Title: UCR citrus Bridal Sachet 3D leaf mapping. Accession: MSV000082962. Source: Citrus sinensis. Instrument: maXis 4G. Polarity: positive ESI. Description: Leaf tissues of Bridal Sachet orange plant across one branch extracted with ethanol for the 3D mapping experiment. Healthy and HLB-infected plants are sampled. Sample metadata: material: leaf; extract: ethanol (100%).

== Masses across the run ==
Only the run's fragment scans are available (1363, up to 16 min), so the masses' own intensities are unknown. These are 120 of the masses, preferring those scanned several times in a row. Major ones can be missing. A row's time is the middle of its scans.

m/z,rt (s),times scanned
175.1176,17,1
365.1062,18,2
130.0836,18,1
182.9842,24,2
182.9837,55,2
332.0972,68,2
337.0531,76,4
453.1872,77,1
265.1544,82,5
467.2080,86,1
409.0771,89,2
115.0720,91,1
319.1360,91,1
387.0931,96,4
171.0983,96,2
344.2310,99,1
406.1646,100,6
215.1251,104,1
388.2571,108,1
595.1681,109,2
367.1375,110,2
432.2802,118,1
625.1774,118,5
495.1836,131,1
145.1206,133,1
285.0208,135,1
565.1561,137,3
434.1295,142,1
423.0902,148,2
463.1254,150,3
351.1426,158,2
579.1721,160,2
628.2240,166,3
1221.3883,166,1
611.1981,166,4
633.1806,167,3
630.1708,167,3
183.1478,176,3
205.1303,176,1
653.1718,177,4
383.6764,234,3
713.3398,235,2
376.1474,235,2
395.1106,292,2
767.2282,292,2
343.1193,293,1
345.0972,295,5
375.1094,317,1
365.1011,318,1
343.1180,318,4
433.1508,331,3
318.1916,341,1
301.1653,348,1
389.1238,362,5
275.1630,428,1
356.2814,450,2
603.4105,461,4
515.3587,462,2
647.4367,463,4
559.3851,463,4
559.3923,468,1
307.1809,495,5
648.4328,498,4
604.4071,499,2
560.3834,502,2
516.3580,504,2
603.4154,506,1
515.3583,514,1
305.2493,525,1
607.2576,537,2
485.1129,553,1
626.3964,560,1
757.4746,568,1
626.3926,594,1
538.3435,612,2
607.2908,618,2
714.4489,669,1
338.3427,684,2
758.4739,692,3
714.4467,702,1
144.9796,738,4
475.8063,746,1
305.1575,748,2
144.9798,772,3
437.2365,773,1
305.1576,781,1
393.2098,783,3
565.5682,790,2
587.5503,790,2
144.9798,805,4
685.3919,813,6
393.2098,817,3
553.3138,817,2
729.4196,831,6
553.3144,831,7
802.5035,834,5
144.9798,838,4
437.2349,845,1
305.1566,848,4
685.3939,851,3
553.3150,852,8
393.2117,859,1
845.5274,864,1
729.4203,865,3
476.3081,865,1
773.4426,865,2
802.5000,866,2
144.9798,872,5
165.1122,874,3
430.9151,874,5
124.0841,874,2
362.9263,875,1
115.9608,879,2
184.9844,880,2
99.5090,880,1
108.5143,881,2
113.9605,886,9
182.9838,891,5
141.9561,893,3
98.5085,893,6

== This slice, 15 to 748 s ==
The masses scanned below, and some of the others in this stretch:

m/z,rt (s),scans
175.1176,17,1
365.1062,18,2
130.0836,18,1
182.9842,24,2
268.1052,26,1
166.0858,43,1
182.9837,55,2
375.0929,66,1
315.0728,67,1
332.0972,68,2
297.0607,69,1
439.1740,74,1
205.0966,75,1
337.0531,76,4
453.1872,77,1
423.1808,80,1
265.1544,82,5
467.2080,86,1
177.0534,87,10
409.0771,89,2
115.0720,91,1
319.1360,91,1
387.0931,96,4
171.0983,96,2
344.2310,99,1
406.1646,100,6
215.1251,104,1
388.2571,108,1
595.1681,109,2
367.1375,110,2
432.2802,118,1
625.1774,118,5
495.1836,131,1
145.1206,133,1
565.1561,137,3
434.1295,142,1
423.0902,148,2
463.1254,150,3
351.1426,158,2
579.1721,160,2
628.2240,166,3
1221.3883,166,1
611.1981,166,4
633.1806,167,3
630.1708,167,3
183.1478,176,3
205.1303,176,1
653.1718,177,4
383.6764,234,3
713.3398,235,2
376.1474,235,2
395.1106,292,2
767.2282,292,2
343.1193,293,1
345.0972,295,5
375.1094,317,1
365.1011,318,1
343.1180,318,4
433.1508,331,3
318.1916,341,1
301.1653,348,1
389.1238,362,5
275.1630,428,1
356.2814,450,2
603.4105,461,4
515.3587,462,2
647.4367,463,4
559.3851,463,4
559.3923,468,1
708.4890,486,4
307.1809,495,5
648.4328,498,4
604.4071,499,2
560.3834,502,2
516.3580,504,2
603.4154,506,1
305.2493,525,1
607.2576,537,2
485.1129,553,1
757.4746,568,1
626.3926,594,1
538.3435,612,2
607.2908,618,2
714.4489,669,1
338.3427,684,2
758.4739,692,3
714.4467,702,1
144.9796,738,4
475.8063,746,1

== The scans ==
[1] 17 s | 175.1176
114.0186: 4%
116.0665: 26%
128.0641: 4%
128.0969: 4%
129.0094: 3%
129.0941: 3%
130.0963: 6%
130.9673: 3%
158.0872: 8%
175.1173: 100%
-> The ion is C6H15N4O2+. A better scan would help confirm this.

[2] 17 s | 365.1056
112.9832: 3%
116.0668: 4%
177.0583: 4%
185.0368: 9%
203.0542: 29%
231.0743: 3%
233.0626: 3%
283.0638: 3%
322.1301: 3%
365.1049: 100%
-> Ion C12H22NaO11+, likely [M+Na]+ of C12H22O11; structure open. A better scan would help confirm this. (p = 0.73).
Annotated peaks:
- m/z 112.9832 C2H2NaO4+
- m/z 203.0542 C8H11O6+
- m/z 233.0626 C7H14NaO7+
- m/z 365.1049 precursor

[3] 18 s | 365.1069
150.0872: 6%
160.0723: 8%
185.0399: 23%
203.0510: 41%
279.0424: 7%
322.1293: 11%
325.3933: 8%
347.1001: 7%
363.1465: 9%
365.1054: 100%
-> The ion is C12H22NaO11+. A better scan would help confirm this.

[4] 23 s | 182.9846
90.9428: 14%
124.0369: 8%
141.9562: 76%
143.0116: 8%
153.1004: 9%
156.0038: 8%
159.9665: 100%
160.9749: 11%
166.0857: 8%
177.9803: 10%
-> Reads as inorganic or metal-containing ion. A better scan would help confirm this. (p = 0.78)

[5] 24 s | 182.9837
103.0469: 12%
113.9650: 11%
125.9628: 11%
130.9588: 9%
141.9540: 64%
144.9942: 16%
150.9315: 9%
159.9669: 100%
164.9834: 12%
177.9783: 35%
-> Reads as inorganic or metal-containing ion. (p = 0.80)

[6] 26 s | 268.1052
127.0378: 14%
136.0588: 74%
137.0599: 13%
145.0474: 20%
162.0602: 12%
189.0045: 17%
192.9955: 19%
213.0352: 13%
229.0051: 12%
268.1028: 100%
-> Ion formula probably C10H14N5O4+. A better scan would help confirm this.

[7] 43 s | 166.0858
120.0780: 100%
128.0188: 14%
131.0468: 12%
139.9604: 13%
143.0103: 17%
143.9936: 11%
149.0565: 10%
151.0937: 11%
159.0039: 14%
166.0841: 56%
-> The ion is C9H12NO2+.

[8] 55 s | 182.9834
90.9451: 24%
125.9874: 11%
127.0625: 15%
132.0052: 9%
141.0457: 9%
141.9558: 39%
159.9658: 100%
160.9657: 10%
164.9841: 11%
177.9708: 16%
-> Reads as inorganic or metal-containing ion. A better scan would help confirm this. (p = 0.78)

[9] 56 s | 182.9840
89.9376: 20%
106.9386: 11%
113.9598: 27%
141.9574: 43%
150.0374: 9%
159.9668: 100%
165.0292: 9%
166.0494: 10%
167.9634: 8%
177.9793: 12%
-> Reads as inorganic or metal-containing ion. (p = 0.80)

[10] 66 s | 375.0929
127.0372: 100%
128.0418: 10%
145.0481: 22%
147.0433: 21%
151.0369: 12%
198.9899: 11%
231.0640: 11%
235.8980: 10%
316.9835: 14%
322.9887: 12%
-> Ion C15H19O11+, likely [M+H]+ of C15H18O11; structure open. A better scan would help confirm this. (p = 0.91).
Annotated peaks:
- m/z 127.0372 C6H7O3+
- m/z 145.0481 C6H9O4+
- m/z 147.0433 C9H7O2+
- m/z 151.0369 C8H7O3+
- m/z 231.0640 C13H11O4+
Structure candidates for C15H18O11 [M+H]+, most likely first:
- Cc1occc(=O)c1OC1OC(COC(=O)CC(=O)O)C(O)C(O)C1O (in silico) (18%)
- none of these (82%)

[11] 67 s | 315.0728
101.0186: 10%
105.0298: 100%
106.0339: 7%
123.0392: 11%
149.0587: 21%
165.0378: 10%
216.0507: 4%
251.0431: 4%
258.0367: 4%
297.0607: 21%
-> Ion formula probably C13H15O9+. Another ion of the same compound would help confirm this. Much of the strong signal is not assigned to this ion.

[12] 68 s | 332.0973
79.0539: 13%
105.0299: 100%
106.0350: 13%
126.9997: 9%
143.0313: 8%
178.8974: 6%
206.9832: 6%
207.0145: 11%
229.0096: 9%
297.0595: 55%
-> The ion is C13H18NO9+. A better scan would help confirm this. Much of the strong signal is not assigned to this ion.

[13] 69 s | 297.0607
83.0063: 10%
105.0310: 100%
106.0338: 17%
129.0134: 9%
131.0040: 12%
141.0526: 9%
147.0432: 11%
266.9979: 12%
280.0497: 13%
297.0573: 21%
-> Ion formula probably C13H13O8+. A better scan would help confirm this. Much of the strong signal is not assigned to this ion.

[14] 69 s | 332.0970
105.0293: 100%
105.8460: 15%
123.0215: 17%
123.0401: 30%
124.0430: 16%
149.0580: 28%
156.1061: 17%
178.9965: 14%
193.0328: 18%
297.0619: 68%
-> The ion is C13H18NO9+. A better scan would help confirm this. Much of the strong signal is not assigned to this ion.

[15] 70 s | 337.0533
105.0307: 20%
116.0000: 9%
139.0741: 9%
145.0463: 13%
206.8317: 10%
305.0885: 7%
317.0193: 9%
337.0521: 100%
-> The ion is C13H14NaO9+. Another ion of the same compound would help confirm this.

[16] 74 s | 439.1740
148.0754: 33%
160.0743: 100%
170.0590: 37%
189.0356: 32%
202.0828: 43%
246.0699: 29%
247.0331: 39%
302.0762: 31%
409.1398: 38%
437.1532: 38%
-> Ion C20H27N2O9+, likely [M+H]+ of C20H26N2O9; structure open. A better scan would help confirm this. (p = 0.88).
Annotated peaks:
- m/z 148.0754 C9H10NO+
- m/z 160.0743 C10H10NO+
- m/z 170.0590 C11H8NO+
- m/z 189.0356 C2H9N2O8+
- m/z 247.0331 C11H7N2O5+
Structure candidates for C20H26N2O9 [M+H]+, most likely first:
- CNCCc1c[nH]c2ccc(OC3OC(COC(=O)CC(=O)O)C(O)C(O)C3O)cc12 (in silico) (14%)
- none of these (86%)

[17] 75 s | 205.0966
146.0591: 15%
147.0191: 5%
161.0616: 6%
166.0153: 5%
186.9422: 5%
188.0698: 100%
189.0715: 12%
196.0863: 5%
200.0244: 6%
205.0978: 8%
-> Ion C11H13N2O2+, likely [M+H]+ of C11H12N2O2; structure open. (p = 0.83).
Annotated peaks:
- m/z 146.0591 C9H8NO+ (loss of C2H5NO)
- m/z 188.0698 C11H10NO2+ (loss of NH3)
- m/z 205.0978 precursor

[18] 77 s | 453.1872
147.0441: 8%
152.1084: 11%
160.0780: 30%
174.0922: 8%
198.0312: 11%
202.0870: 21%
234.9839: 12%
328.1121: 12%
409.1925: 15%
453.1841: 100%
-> Ion C21H29N2O9+, likely [M+H]+ of C21H28N2O9; structure open. A better scan would help confirm this. (p = 0.90).
Annotated peaks:
- m/z 147.0441 C9H7O2+
- m/z 174.0922 C11H12NO+
- m/z 202.0870 C12H12NO2+
- m/z 234.9839 C5H3N2O9+
- m/z 409.1925 C20H29N2O7+ (loss of CO2)
- m/z 453.1841 precursor
Structure candidates for C21H28N2O9 [M+H]+, most likely first:
- CN(C)CCc1c[nH]c2ccc(OC3OC(COC(=O)CC(=O)O)C(O)C(O)C3O)cc12 (in silico) (10%)
- CN(C)CCc1c[nH]c2cccc(OC3OC(COC(=O)CC(=O)O)C(O)C(O)C3O)c12 (in silico) (5%)
- none of these (85%)

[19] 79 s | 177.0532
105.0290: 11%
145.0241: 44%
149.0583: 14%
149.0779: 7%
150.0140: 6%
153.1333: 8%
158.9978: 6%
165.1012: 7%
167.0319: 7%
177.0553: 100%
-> The ion is C10H9O3+. A better scan would help confirm this.

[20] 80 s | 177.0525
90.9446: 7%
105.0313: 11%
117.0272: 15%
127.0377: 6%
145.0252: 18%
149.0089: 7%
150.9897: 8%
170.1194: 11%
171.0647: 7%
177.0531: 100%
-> Ion formula probably C8H10NaO3+. May be an in-source fragment.

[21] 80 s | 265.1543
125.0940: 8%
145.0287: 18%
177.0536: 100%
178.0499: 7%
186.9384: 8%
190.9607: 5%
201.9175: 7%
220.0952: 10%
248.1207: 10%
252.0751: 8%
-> Tentatively Feruloylputrescine, COc1cc(C=CC(=O)NCCCCN)ccc1O (C14H20N2O3, [M+H]+). (p = 0.54).
Annotated peaks:
- m/z 145.0287 C9H5O2+
- m/z 177.0536 C10H9O3+ (loss of C4H12N2)
- m/z 178.0499 C9H8NO3+ (loss of C5H13N)
- m/z 220.0952 C12H14NO3+ (loss of C2H7N)
Structure candidates for C14H20N2O3 [M+H]+, most likely first:
- Feruloylputrescine, COc1cc(C=CC(=O)NCCCCN)ccc1O (54%)
- none of these (46%)

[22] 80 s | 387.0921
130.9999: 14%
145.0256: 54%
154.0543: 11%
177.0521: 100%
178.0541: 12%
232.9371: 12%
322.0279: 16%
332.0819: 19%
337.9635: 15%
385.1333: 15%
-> The ion is C16H19O11+. A better scan would help confirm this. Much of the strong signal is not assigned to this ion.

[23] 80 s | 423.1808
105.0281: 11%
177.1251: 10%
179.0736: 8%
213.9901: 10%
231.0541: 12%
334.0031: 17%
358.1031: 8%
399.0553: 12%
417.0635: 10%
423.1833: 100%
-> The ion is C16H32NaO11+. Another ion of the same compound would help confirm this.

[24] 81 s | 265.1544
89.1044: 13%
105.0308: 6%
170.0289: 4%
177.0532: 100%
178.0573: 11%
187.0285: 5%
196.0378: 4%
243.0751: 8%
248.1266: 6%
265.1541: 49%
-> Tentatively Feruloylputrescine, COc1cc(C=CC(=O)NCCCCN)ccc1O (C14H20N2O3, [M+H]+). (p = 0.60).
Annotated peaks:
- m/z 177.0532 C10H9O3+ (loss of C4H12N2)
- m/z 248.1266 C14H18NO3+ (loss of NH3)
- m/z 265.1541 precursor
Structure candidates for C14H20N2O3 [M+H]+, most likely first:
- Feruloylputrescine, COc1cc(C=CC(=O)NCCCCN)ccc1O (60%)
- COc1ccc(C=CC(=O)NCCCCN)cc1O (12%)
- none of these (28%)

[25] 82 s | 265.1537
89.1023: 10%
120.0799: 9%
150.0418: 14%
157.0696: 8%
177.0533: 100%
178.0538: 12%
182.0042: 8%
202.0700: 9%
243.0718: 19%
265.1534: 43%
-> Ion formula probably C14H21N2O3+. (p = 0.63).
Annotated peaks:
- m/z 120.0799 C8H10N+
- m/z 177.0533 C10H9O3+ (loss of C4H12N2)
- m/z 265.1534 precursor
Structure candidates for C14H20N2O3 [M+H]+, most likely first:
- Feruloylputrescine, COc1cc(C=CC(=O)NCCCCN)ccc1O (20%)
- COc1ccc(C=CC(=O)NCCCCN)cc1O (8%)
- none of these (72%)

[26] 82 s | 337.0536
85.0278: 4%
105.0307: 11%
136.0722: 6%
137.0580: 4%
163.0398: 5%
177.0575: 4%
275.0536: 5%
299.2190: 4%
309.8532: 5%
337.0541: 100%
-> The ion is C13H14NaO9+. Another ion of the same compound would help confirm this.

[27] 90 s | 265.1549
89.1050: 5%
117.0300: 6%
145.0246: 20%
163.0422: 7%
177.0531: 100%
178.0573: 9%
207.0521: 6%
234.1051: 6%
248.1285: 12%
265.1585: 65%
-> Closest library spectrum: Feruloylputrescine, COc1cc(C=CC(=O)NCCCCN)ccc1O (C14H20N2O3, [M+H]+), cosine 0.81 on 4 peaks; too weak to name it. Candidate ion formulas, none certain: C14H21N2O3+, score 0.89. The first would be C14H20N2O3 as [M+H]+. Under C14H21N2O3+: assigned product ions: 248.1285 C14H18NO3+, 177.0531 C10H9O3+, 117.0300 C3H5N2O3+. Mass differences fit NH3 to 248.1285.

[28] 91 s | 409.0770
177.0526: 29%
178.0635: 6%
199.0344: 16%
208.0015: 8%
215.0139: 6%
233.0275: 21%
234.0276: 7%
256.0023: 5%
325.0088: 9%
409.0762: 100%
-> [M+Na]+ of C16H18O11, probably O-Feruloylgalactaric acid, COc1cc(C=CC(=O)OC(C(=O)O)C(O)C(O)C(O)C(=O)O)ccc1O. (p = 0.77). Class: Organooxygen compounds.
Annotated peaks:
- m/z 199.0344 C10H8NaO3+
- m/z 409.0762 precursor
Structure candidates for C16H18O11 [M+Na]+, most likely first:
- O-Feruloylgalactaric acid, COc1cc(C=CC(=O)OC(C(=O)O)C(O)C(O)C(O)C(=O)O)ccc1O (77%)
- none of these (23%)

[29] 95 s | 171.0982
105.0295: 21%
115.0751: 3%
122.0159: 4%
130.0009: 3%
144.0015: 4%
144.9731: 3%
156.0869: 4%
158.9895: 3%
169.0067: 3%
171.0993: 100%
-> Ion formula probably C7H16NaO3+. Another ion of the same compound would help confirm this.

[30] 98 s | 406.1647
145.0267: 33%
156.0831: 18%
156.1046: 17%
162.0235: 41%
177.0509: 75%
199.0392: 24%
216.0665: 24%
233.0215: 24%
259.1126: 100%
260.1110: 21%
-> Not annotated.

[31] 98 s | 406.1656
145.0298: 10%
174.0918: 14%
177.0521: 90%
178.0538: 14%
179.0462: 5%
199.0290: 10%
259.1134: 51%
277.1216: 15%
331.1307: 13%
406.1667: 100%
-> Ion formula probably C24H24NO5+. A better scan would help confirm this.

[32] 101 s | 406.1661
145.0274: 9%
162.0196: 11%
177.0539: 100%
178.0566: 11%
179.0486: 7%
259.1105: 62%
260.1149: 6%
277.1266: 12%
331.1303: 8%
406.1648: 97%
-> Ion formula probably C24H24NO5+. A better scan would help confirm this. (p = 0.80).
Annotated peaks:
- m/z 145.0274 C9H5O2+
- m/z 177.0539 C10H9O3+
- m/z 179.0486 C13H7O+
- m/z 259.1105 C19H15O+
- m/z 331.1303 C22H19O3+ (loss of C2H5NO2)
- m/z 406.1648 precursor

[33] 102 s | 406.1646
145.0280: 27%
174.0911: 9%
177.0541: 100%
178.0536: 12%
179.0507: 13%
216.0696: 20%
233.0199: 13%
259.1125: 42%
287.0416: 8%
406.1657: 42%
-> Ion formula probably C24H24NO5+. A better scan would help confirm this. (p = 0.80).
Annotated peaks:
- m/z 145.0280 C9H5O2+
- m/z 174.0911 C11H12NO+
- m/z 177.0541 C10H9O3+
- m/z 259.1125 C19H15O+
- m/z 406.1657 precursor

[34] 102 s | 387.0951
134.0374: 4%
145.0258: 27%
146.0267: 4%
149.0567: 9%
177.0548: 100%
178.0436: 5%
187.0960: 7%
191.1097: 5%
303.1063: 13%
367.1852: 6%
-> Ion C16H19O11+, likely [M+H]+ of C16H18O11; structure open. A better scan would help confirm this. (p = 0.92).
Annotated peaks:
- m/z 177.0548 C10H9O3+
- m/z 187.0960 C9H15O4+
- m/z 303.1063 C13H19O8+ (loss of C3O3)
Structure candidates for C16H18O11 [M+H]+, most likely first:
- O-Feruloylgalactaric acid, COc1cc(C=CC(=O)OC(C(=O)O)C(O)C(O)C(O)C(=O)O)ccc1O (26%)
- none of these (74%)

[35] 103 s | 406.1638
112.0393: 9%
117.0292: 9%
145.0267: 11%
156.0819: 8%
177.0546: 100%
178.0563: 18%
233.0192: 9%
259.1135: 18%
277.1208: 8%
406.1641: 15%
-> Ion formula probably C24H24NO5+. A better scan would help confirm this. (p = 0.80).
Annotated peaks:
- m/z 112.0393 C5H6NO2+
- m/z 145.0267 C9H5O2+
- m/z 177.0546 C10H9O3+
- m/z 277.1208 C19H17O2+
- m/z 406.1641 precursor

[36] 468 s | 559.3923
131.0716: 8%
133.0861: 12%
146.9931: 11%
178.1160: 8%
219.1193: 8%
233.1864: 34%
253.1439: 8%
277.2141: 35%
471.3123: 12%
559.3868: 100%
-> Not annotated.

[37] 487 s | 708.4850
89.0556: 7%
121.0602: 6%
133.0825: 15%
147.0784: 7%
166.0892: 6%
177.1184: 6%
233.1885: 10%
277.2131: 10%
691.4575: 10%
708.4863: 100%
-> The ion is C36H70NO12+. A better scan would help confirm this.

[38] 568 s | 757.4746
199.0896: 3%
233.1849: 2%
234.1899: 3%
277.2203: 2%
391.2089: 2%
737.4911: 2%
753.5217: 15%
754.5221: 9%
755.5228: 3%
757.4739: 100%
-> Ion formula probably C38H70NaO13+. Another ion of the same compound would help confirm this.

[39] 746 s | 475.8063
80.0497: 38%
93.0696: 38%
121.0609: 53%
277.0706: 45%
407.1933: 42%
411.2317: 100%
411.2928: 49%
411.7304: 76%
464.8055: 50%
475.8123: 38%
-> By mass alone: 93.0696 C7H9+, 80.0497 C5H6N+.

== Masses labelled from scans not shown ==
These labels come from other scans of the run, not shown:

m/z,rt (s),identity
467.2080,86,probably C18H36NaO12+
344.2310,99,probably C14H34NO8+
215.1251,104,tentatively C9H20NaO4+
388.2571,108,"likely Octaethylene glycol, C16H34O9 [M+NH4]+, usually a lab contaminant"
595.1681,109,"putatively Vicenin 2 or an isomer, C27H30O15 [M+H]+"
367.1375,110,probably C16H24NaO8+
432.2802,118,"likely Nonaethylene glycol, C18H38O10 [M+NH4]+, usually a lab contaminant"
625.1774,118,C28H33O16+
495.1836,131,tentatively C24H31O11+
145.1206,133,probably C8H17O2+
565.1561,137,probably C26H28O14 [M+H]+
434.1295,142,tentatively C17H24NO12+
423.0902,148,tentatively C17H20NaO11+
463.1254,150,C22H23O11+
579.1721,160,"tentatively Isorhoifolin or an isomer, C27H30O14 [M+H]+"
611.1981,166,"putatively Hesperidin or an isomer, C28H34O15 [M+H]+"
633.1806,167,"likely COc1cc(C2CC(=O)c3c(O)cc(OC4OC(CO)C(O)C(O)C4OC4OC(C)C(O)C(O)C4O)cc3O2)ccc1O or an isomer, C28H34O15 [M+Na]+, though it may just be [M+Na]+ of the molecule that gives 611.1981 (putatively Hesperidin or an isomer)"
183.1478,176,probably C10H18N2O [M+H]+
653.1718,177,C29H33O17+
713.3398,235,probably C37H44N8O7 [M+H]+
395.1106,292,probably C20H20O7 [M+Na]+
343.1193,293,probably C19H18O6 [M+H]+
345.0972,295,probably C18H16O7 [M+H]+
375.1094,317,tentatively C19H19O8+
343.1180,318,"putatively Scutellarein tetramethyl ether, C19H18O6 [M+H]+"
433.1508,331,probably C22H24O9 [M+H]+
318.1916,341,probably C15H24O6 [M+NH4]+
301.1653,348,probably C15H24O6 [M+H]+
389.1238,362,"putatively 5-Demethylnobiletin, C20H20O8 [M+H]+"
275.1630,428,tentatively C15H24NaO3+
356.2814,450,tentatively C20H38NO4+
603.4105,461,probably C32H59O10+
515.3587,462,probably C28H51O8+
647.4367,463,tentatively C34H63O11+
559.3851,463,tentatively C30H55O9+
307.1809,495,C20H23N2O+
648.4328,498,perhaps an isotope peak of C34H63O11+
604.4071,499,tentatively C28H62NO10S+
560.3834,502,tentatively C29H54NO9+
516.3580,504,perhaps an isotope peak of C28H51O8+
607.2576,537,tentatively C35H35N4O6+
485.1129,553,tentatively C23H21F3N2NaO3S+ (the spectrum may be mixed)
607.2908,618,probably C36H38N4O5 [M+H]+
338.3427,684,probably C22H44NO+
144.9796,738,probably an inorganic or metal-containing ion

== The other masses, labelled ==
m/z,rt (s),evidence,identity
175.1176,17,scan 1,probably C6H15N4O2+
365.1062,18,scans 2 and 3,probably C12H22O11 [M+Na]+
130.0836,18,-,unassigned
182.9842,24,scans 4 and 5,probably an inorganic or metal-containing ion
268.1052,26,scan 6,tentatively C10H14N5O4+
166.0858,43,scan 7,probably C9H12NO2+
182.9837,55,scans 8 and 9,probably an inorganic or metal-containing ion
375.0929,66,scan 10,probably C15H18O11 [M+H]+
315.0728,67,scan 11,tentatively C13H15O9+ (the spectrum may be mixed)
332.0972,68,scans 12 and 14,probably C13H18NO9+ (the spectrum may be mixed)
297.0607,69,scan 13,tentatively C13H13O8+ (the spectrum may be mixed)
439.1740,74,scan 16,probably C20H26N2O9 [M+H]+
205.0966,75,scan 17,probably C11H12N2O2 [M+H]+
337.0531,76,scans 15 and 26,probably C13H14NaO9+
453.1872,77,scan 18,probably C21H28N2O9 [M+H]+
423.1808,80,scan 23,probably C16H32NaO11+
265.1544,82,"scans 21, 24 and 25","tentatively Feruloylputrescine, C14H20N2O3 [M+H]+"
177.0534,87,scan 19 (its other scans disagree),probably C10H9O3+
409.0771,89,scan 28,"likely O-Feruloylgalactaric acid, C16H18O11 [M+Na]+"
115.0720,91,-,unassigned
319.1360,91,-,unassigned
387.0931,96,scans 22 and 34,probably C16H18O11 [M+H]+
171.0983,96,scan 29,tentatively C7H16NaO3+
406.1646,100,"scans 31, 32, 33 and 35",tentatively C24H24NO5+
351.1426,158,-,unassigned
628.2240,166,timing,probably [M+NH4]+ of the molecule that gives 611.1981 (putatively Hesperidin or an isomer)
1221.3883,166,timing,probably [2M+H]+ of the molecule that gives 611.1981 (putatively Hesperidin or an isomer)
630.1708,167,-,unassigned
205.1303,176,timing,probably [M+Na]+ of the molecule that gives 183.1478 (C10H18N2O)
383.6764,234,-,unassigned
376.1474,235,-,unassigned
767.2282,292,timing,probably [2M+Na]+ of the molecule that gives 395.1106 (C20H20O7)
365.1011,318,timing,probably [M+Na]+ of the molecule that gives 343.1180 (putatively Scutellarein tetramethyl ether)
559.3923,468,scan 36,unassigned
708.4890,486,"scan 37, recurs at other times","probably C36H70NO12+ (perhaps background, or a peak's tail)"
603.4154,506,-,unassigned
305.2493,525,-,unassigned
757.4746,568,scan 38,tentatively C38H70NaO13+
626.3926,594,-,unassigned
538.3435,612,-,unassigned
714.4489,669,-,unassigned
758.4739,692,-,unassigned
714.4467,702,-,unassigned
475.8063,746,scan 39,unassigned

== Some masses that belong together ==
- At 166 s, 3 masses probably come from one molecule, putatively Hesperidin or an isomer (C28H34O15): 611.1981 [M+H]+, 628.2240 [M+NH4]+ and 1221.3883 [2M+H]+.
- At 176 s, 2 masses probably come from one molecule, C10H18N2O: 183.1478 [M+H]+ and 205.1303 [M+Na]+.
- At 292 s, 2 masses probably come from one molecule, C20H20O7: 395.1106 [M+Na]+ and 767.2282 [2M+Na]+.
- At 318 s, 2 masses probably come from one molecule, putatively Scutellarein tetramethyl ether (C19H18O6): 343.1180 [M+H]+ and 365.1011 [M+Na]+.